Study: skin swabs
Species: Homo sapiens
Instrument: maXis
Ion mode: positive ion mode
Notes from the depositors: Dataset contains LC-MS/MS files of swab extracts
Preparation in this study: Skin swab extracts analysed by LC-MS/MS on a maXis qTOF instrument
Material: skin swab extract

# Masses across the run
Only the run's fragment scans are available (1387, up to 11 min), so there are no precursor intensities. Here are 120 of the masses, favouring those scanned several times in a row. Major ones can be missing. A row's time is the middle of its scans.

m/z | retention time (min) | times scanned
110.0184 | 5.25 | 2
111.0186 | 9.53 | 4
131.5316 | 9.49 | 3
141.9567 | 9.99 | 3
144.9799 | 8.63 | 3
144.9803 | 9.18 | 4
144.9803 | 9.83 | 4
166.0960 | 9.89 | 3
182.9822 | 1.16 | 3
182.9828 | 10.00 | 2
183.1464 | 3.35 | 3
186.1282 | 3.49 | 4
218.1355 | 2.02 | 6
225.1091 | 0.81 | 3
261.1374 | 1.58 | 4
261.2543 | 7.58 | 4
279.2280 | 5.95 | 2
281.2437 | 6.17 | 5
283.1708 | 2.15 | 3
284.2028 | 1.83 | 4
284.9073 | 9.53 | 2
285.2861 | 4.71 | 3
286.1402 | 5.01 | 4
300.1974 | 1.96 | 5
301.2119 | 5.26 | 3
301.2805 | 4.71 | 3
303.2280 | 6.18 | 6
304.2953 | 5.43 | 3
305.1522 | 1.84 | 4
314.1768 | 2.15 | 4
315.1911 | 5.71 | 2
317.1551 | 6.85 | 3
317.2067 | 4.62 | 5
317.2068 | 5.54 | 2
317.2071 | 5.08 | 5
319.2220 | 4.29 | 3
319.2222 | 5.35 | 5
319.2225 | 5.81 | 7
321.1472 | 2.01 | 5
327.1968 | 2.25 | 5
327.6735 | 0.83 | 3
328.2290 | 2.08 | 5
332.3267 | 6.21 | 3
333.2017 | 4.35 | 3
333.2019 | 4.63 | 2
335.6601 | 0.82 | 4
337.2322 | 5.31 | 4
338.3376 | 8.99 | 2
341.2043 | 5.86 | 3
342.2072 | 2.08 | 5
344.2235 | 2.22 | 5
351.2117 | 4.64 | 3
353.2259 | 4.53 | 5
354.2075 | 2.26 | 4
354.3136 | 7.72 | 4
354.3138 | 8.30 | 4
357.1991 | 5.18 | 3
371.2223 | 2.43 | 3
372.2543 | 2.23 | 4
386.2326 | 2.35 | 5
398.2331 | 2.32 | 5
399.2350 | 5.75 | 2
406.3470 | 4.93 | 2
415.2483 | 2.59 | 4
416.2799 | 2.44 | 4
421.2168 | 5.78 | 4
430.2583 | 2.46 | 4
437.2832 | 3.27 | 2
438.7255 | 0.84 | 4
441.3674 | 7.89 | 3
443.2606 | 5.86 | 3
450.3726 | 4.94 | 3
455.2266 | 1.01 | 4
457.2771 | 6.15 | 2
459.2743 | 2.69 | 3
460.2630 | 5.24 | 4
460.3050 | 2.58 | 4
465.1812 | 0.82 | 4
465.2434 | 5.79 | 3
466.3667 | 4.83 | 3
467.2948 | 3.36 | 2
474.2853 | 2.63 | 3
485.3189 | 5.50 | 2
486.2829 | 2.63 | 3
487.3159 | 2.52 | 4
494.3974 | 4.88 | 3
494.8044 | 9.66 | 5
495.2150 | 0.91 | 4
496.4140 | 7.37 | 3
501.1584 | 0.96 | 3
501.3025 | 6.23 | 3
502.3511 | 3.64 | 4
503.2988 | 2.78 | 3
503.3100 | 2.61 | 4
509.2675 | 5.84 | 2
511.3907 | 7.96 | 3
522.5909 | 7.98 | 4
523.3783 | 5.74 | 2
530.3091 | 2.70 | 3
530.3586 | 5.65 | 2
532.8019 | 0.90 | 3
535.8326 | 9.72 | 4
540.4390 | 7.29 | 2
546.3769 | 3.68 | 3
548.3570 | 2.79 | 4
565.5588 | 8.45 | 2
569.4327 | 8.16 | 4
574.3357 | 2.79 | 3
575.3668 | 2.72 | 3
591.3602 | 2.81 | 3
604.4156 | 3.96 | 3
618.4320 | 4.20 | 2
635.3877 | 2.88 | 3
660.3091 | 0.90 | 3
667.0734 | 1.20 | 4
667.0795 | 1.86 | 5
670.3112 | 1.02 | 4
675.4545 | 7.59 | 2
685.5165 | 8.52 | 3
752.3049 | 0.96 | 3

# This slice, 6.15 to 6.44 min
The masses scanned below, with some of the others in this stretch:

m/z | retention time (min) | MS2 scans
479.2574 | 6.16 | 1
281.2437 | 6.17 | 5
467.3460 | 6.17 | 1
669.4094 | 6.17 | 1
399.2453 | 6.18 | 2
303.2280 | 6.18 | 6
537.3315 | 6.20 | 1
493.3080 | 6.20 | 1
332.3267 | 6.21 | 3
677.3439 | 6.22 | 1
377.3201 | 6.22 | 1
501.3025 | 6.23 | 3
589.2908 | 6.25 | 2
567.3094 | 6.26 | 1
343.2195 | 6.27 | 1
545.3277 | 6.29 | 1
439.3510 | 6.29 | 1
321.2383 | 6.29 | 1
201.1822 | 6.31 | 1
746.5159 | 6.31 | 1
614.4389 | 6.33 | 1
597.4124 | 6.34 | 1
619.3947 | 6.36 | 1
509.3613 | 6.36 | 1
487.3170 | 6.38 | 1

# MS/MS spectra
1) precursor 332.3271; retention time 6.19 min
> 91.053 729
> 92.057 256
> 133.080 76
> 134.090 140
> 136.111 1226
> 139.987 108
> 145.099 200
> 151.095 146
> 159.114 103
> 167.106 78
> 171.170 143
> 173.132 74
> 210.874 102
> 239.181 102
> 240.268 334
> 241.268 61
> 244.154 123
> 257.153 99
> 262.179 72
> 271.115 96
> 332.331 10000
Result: The ion is C23H42N+. A better scan would help confirm this.
Annotated peaks: 332.331 C23H42N+ (precursor) | 240.268 C16H34N+ (loss of C7H8) | 173.132 C13H17+ | 136.111 C9H14N+ (loss of C14H28) | 91.053 C7H7+

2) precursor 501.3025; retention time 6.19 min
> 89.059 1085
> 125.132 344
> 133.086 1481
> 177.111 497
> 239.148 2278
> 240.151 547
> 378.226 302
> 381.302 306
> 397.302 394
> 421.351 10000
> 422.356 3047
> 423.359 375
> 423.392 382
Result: Ion C23H49O9S+, likely [M+H]+ of C23H48O9S; structure open. A better scan would help confirm this.
Possible structures for C23H48O9S [M+H]+ (probability): CCCCCCCCCCCCCOCCOCCOCCOCCOCCOS(=O)(=O)O: 45% | not listed: 55%
Annotated peaks: 421.351 C23H49O6+ (loss of SO3) | 177.111 C8H17O4+ | 133.086 C6H13O3+ | 89.059 C4H9O2+

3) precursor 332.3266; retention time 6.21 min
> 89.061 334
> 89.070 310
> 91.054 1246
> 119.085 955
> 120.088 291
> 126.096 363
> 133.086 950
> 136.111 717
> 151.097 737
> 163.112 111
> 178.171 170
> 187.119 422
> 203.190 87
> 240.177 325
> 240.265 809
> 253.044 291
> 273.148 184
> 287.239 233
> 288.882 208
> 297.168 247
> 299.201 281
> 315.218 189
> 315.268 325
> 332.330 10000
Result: Ion formula probably C23H42N+. A better scan would help confirm this.

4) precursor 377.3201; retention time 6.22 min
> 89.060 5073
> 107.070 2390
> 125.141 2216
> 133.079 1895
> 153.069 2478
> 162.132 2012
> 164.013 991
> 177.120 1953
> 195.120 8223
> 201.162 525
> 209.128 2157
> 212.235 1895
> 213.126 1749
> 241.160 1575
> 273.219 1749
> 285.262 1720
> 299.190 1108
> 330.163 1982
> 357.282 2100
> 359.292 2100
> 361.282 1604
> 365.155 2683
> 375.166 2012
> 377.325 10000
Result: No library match. No formula scored well. Low-mass fragments fit 107.070 C4H11O3+, 89.060 C4H9O2+.

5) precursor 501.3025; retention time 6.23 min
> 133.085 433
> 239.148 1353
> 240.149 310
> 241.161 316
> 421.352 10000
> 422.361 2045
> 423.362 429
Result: Ion C23H49O9S+, likely [M+H]+ of C23H48O9S; structure open. A better scan would help confirm this.
Possible structures for C23H48O9S [M+H]+ (probability): CCCCCCCCCCCCCOCCOCCOCCOCCOCCOS(=O)(=O)O: 45% | not listed: 55%
Annotated peaks: 421.352 C23H49O6+ (loss of SO3) | 133.085 C6H13O3+

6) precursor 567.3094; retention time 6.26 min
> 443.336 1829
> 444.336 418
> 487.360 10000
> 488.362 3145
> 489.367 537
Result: [M+Na]+ of C25H52O10S; a weak lead is CCCCCCCCCCCCCOCCOCCOCCOCCOCCOCCOS(=O)(=O)O or something close to it. A better scan would help confirm this.
Annotated peaks: 487.360 C25H52NaO7+ (loss of SO3) | 443.336 C23H48NaO6+ (loss of C2H4O4S)

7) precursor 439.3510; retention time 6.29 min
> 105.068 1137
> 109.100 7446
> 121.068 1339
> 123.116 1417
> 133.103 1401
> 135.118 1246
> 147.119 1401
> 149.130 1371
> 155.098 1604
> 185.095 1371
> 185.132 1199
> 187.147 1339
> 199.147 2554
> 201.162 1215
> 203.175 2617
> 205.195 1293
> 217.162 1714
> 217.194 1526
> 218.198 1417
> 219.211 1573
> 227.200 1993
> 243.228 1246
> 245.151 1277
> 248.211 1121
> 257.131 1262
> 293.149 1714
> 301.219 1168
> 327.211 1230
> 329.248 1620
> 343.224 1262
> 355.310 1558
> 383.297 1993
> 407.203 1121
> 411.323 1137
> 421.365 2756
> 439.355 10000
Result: Ion formula probably C30H47O2+. A better scan would help confirm this.
Annotated peaks: 439.355 C30H47O2+ (precursor) | 411.323 C28H43O2+ (loss of C2H4) | 383.297 C26H39O2+ (loss of C4H8) | 329.248 C22H33O2+ (loss of C8H14) | 301.219 C20H29O2+ (loss of C10H18) | 245.151 C16H21O2+ (loss of C14H26) | 227.200 C14H27O2+ | 219.211 C16H27+ | 217.194 C16H25+ | 205.195 C15H25+ | 201.162 C15H21+ | 199.147 C15H19+ | 187.147 C14H19+ | 185.132 C14H17+ | 185.095 C13H13O+ | 135.118 C10H15+ | 133.103 C10H13+ | 123.116 C9H15+ | 109.100 C8H13+ | 105.068 C8H9+

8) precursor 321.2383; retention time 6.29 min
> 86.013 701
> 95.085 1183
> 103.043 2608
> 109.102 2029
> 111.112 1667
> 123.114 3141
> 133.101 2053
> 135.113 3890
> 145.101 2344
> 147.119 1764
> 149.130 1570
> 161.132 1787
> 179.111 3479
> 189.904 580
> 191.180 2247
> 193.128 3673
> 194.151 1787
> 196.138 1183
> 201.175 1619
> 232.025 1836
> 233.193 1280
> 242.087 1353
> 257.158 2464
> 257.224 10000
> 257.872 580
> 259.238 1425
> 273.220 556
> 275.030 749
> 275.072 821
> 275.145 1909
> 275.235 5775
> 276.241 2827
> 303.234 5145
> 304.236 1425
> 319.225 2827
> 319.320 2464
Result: The ion is C20H33O3+. A better scan would help confirm this.

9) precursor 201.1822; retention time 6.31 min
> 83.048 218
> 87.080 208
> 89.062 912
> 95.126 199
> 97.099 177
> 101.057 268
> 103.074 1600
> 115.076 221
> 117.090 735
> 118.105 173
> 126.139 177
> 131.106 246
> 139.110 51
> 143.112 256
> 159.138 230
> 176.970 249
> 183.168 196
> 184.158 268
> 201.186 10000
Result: Ion C12H25O2+, likely [M+H]+ of C12H24O2; structure open. Likely class: Fatty Acyls. A better scan would help confirm this.
Annotated peaks: 201.186 C12H25O2+ (precursor) | 159.138 C9H19O2+ (loss of C3H6) | 131.106 C7H15O2+ (loss of C5H10) | 117.090 C6H13O2+ (loss of C6H12) | 115.076 C6H11O2+ (loss of C6H14) | 103.074 C5H11O2+ (loss of C7H14) | 87.080 C5H11O+ (loss of C7H14O) | 83.048 C5H7O+

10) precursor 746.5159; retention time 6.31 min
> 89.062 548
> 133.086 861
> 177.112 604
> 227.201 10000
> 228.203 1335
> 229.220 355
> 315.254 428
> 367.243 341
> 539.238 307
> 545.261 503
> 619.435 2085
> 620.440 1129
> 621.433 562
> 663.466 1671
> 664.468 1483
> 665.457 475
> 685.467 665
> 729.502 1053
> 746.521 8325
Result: Ion formula probably C36H76NO14+. A better scan would help confirm this.
Possible structures for C36H72O14 [M+NH4]+ (probability): CCCCCCCCCCCC(=O)OCCOCCOCCOCCOCCOCCOCCOCCOCCOCCOCCOCCO: 38% | not listed: 62%
Annotated peaks: 746.521 C36H76NO14+ (precursor) | 729.502 C36H73O14+ (loss of NH3) | 685.467 C34H69O13+ (loss of C2H7NO) | 664.468 C34H66NO11+ | 663.466 C35H67O11+ | 619.435 C33H63O10+ | 315.254 C18H35O4+ | 227.201 C14H27O2+ | 177.112 C8H17O4+ | 133.086 C6H13O3+

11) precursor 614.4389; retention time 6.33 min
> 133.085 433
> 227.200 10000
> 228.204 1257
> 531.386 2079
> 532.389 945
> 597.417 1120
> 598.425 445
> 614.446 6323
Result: [M+NH4]+ of C30H60O11; a weak lead is CCCCCCCCCCCC(=O)OCCOCCOCCOCCOCCOCCOCCOCCOCCO or something close to it.
Annotated peaks: 614.446 C30H64NO11+ (precursor) | 597.417 C30H61O11+ (loss of NH3) | 531.386 C29H55O8+ | 227.200 C14H27O2+ | 133.085 C6H13O3+

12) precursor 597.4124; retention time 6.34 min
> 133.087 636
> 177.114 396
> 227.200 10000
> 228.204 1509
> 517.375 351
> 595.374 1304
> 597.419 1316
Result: Elutes with scan 11, and the two masses fit one molecule, C30H60O11, as [M+NH4]+ there and [M+H]+ here. [M+H]+ of C30H60O11; a weak lead is CCCCCCCCCCCC(=O)OCCOCCOCCOCCOCCOCCOCCOCCOCCO or something close to it.
Annotated peaks: 597.419 C30H61O11+ (precursor) | 227.200 C14H27O2+ | 133.087 C6H13O3+

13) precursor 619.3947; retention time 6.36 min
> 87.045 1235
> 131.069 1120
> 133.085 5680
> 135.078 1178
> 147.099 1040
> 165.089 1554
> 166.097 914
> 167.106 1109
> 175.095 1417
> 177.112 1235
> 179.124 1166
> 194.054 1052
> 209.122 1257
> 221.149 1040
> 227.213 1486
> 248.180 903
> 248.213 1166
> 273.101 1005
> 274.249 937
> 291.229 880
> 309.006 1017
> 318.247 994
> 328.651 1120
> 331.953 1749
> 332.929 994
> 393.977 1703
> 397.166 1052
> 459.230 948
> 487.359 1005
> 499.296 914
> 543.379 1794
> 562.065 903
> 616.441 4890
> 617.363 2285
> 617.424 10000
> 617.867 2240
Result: Appears at about the same time as scan 11, and together they fit one molecule, C30H60O11, as [M+NH4]+ there and [M+Na]+ here. The ion is then C30H60NaO11+.

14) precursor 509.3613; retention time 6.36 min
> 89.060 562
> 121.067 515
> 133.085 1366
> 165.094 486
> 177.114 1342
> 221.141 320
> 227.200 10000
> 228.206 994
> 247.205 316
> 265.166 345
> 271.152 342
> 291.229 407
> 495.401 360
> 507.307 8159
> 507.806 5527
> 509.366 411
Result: [M+H]+ of C26H52O9; a weak lead is CCCCCCCCCCCC(=O)OCCOCCOCCOCCOCCOCCOCCO or something close to it.

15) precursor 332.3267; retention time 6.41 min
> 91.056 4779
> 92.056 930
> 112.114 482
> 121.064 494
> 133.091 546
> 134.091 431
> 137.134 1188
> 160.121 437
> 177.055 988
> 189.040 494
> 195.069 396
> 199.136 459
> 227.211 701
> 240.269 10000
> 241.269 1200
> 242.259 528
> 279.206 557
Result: [M]+ of C23H42N; probably Benzyl-dimethyl-tetradecylammonium, CCCCCCCCCCCCCC[N+](C)(C)Cc1ccccc1 or a near isomer. A better scan would help confirm this.
Annotated peaks: 240.269 C16H34N+ (loss of C7H8) | 91.056 C7H7+

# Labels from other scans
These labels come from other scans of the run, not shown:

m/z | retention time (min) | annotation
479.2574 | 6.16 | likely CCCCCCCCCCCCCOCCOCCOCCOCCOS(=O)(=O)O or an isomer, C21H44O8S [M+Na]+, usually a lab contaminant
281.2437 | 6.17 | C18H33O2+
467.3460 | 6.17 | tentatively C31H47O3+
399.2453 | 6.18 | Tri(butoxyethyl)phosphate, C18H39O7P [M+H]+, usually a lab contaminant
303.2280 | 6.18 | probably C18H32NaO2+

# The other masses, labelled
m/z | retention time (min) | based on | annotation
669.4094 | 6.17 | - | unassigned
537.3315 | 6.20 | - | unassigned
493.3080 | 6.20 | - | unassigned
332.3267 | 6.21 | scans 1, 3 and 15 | likely Benzyl-dimethyl-tetradecylammonium or an isomer, C23H42N [M]+, usually a lab contaminant
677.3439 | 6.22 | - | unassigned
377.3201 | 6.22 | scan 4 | unassigned
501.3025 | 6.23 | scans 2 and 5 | probably C23H48O9S [M+H]+, in a PEG-type series, so probably a contaminant
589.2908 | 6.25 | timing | probably [M+2Na-H]+ of the molecule that gives 567.3094 (tentatively CCCCCCCCCCCCCOCCOCCOCCOCCOCCOCCOS(=O)(=O)O or an isomer), usually a lab contaminant
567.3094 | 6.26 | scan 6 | tentatively CCCCCCCCCCCCCOCCOCCOCCOCCOCCOCCOS(=O)(=O)O or an isomer, C25H52O10S [M+Na]+, usually a lab contaminant
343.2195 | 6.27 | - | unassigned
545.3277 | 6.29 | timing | probably [M+H]+ of the molecule that gives 567.3094 (tentatively CCCCCCCCCCCCCOCCOCCOCCOCCOCCOCCOS(=O)(=O)O or an isomer), usually a lab contaminant
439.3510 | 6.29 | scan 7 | tentatively C30H47O2+
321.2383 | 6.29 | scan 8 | probably C20H33O3+
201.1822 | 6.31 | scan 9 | probably C12H24O2 [M+H]+
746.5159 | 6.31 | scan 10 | tentatively C36H76NO14+
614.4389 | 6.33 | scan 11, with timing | probably [M+NH4]+ of the molecule that gives 597.4124 (tentatively CCCCCCCCCCCC(=O)OCCOCCOCCOCCOCCOCCOCCOCCOCCO or an isomer), usually a lab contaminant
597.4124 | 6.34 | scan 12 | tentatively CCCCCCCCCCCC(=O)OCCOCCOCCOCCOCCOCCOCCOCCOCCO or an isomer, C30H60O11 [M+H]+, usually a lab contaminant
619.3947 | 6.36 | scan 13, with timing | probably [M+Na]+ of the molecule that gives 597.4124 (tentatively CCCCCCCCCCCC(=O)OCCOCCOCCOCCOCCOCCOCCOCCOCCO or an isomer), usually a lab contaminant
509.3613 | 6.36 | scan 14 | tentatively CCCCCCCCCCCC(=O)OCCOCCOCCOCCOCCOCCOCCO or an isomer, C26H52O9 [M+H]+, usually a lab contaminant
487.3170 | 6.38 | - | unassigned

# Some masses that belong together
- At 6.26 min, 3 masses probably come from one molecule, tentatively CCCCCCCCCCCCCOCCOCCOCCOCCOCCOCCOS(=O)(=O)O or an isomer (C25H52O10S), usually a lab contaminant: 567.3094 [M+Na]+, 545.3277 [M+H]+ and 589.2908 [M+2Na-H]+.
- At 6.34 min, 3 masses probably come from one molecule, tentatively CCCCCCCCCCCC(=O)OCCOCCOCCOCCOCCOCCOCCOCCOCCO or an isomer (C30H60O11), usually a lab contaminant: 597.4124 [M+H]+, 619.3947 [M+Na]+ and 614.4389 [M+NH4]+.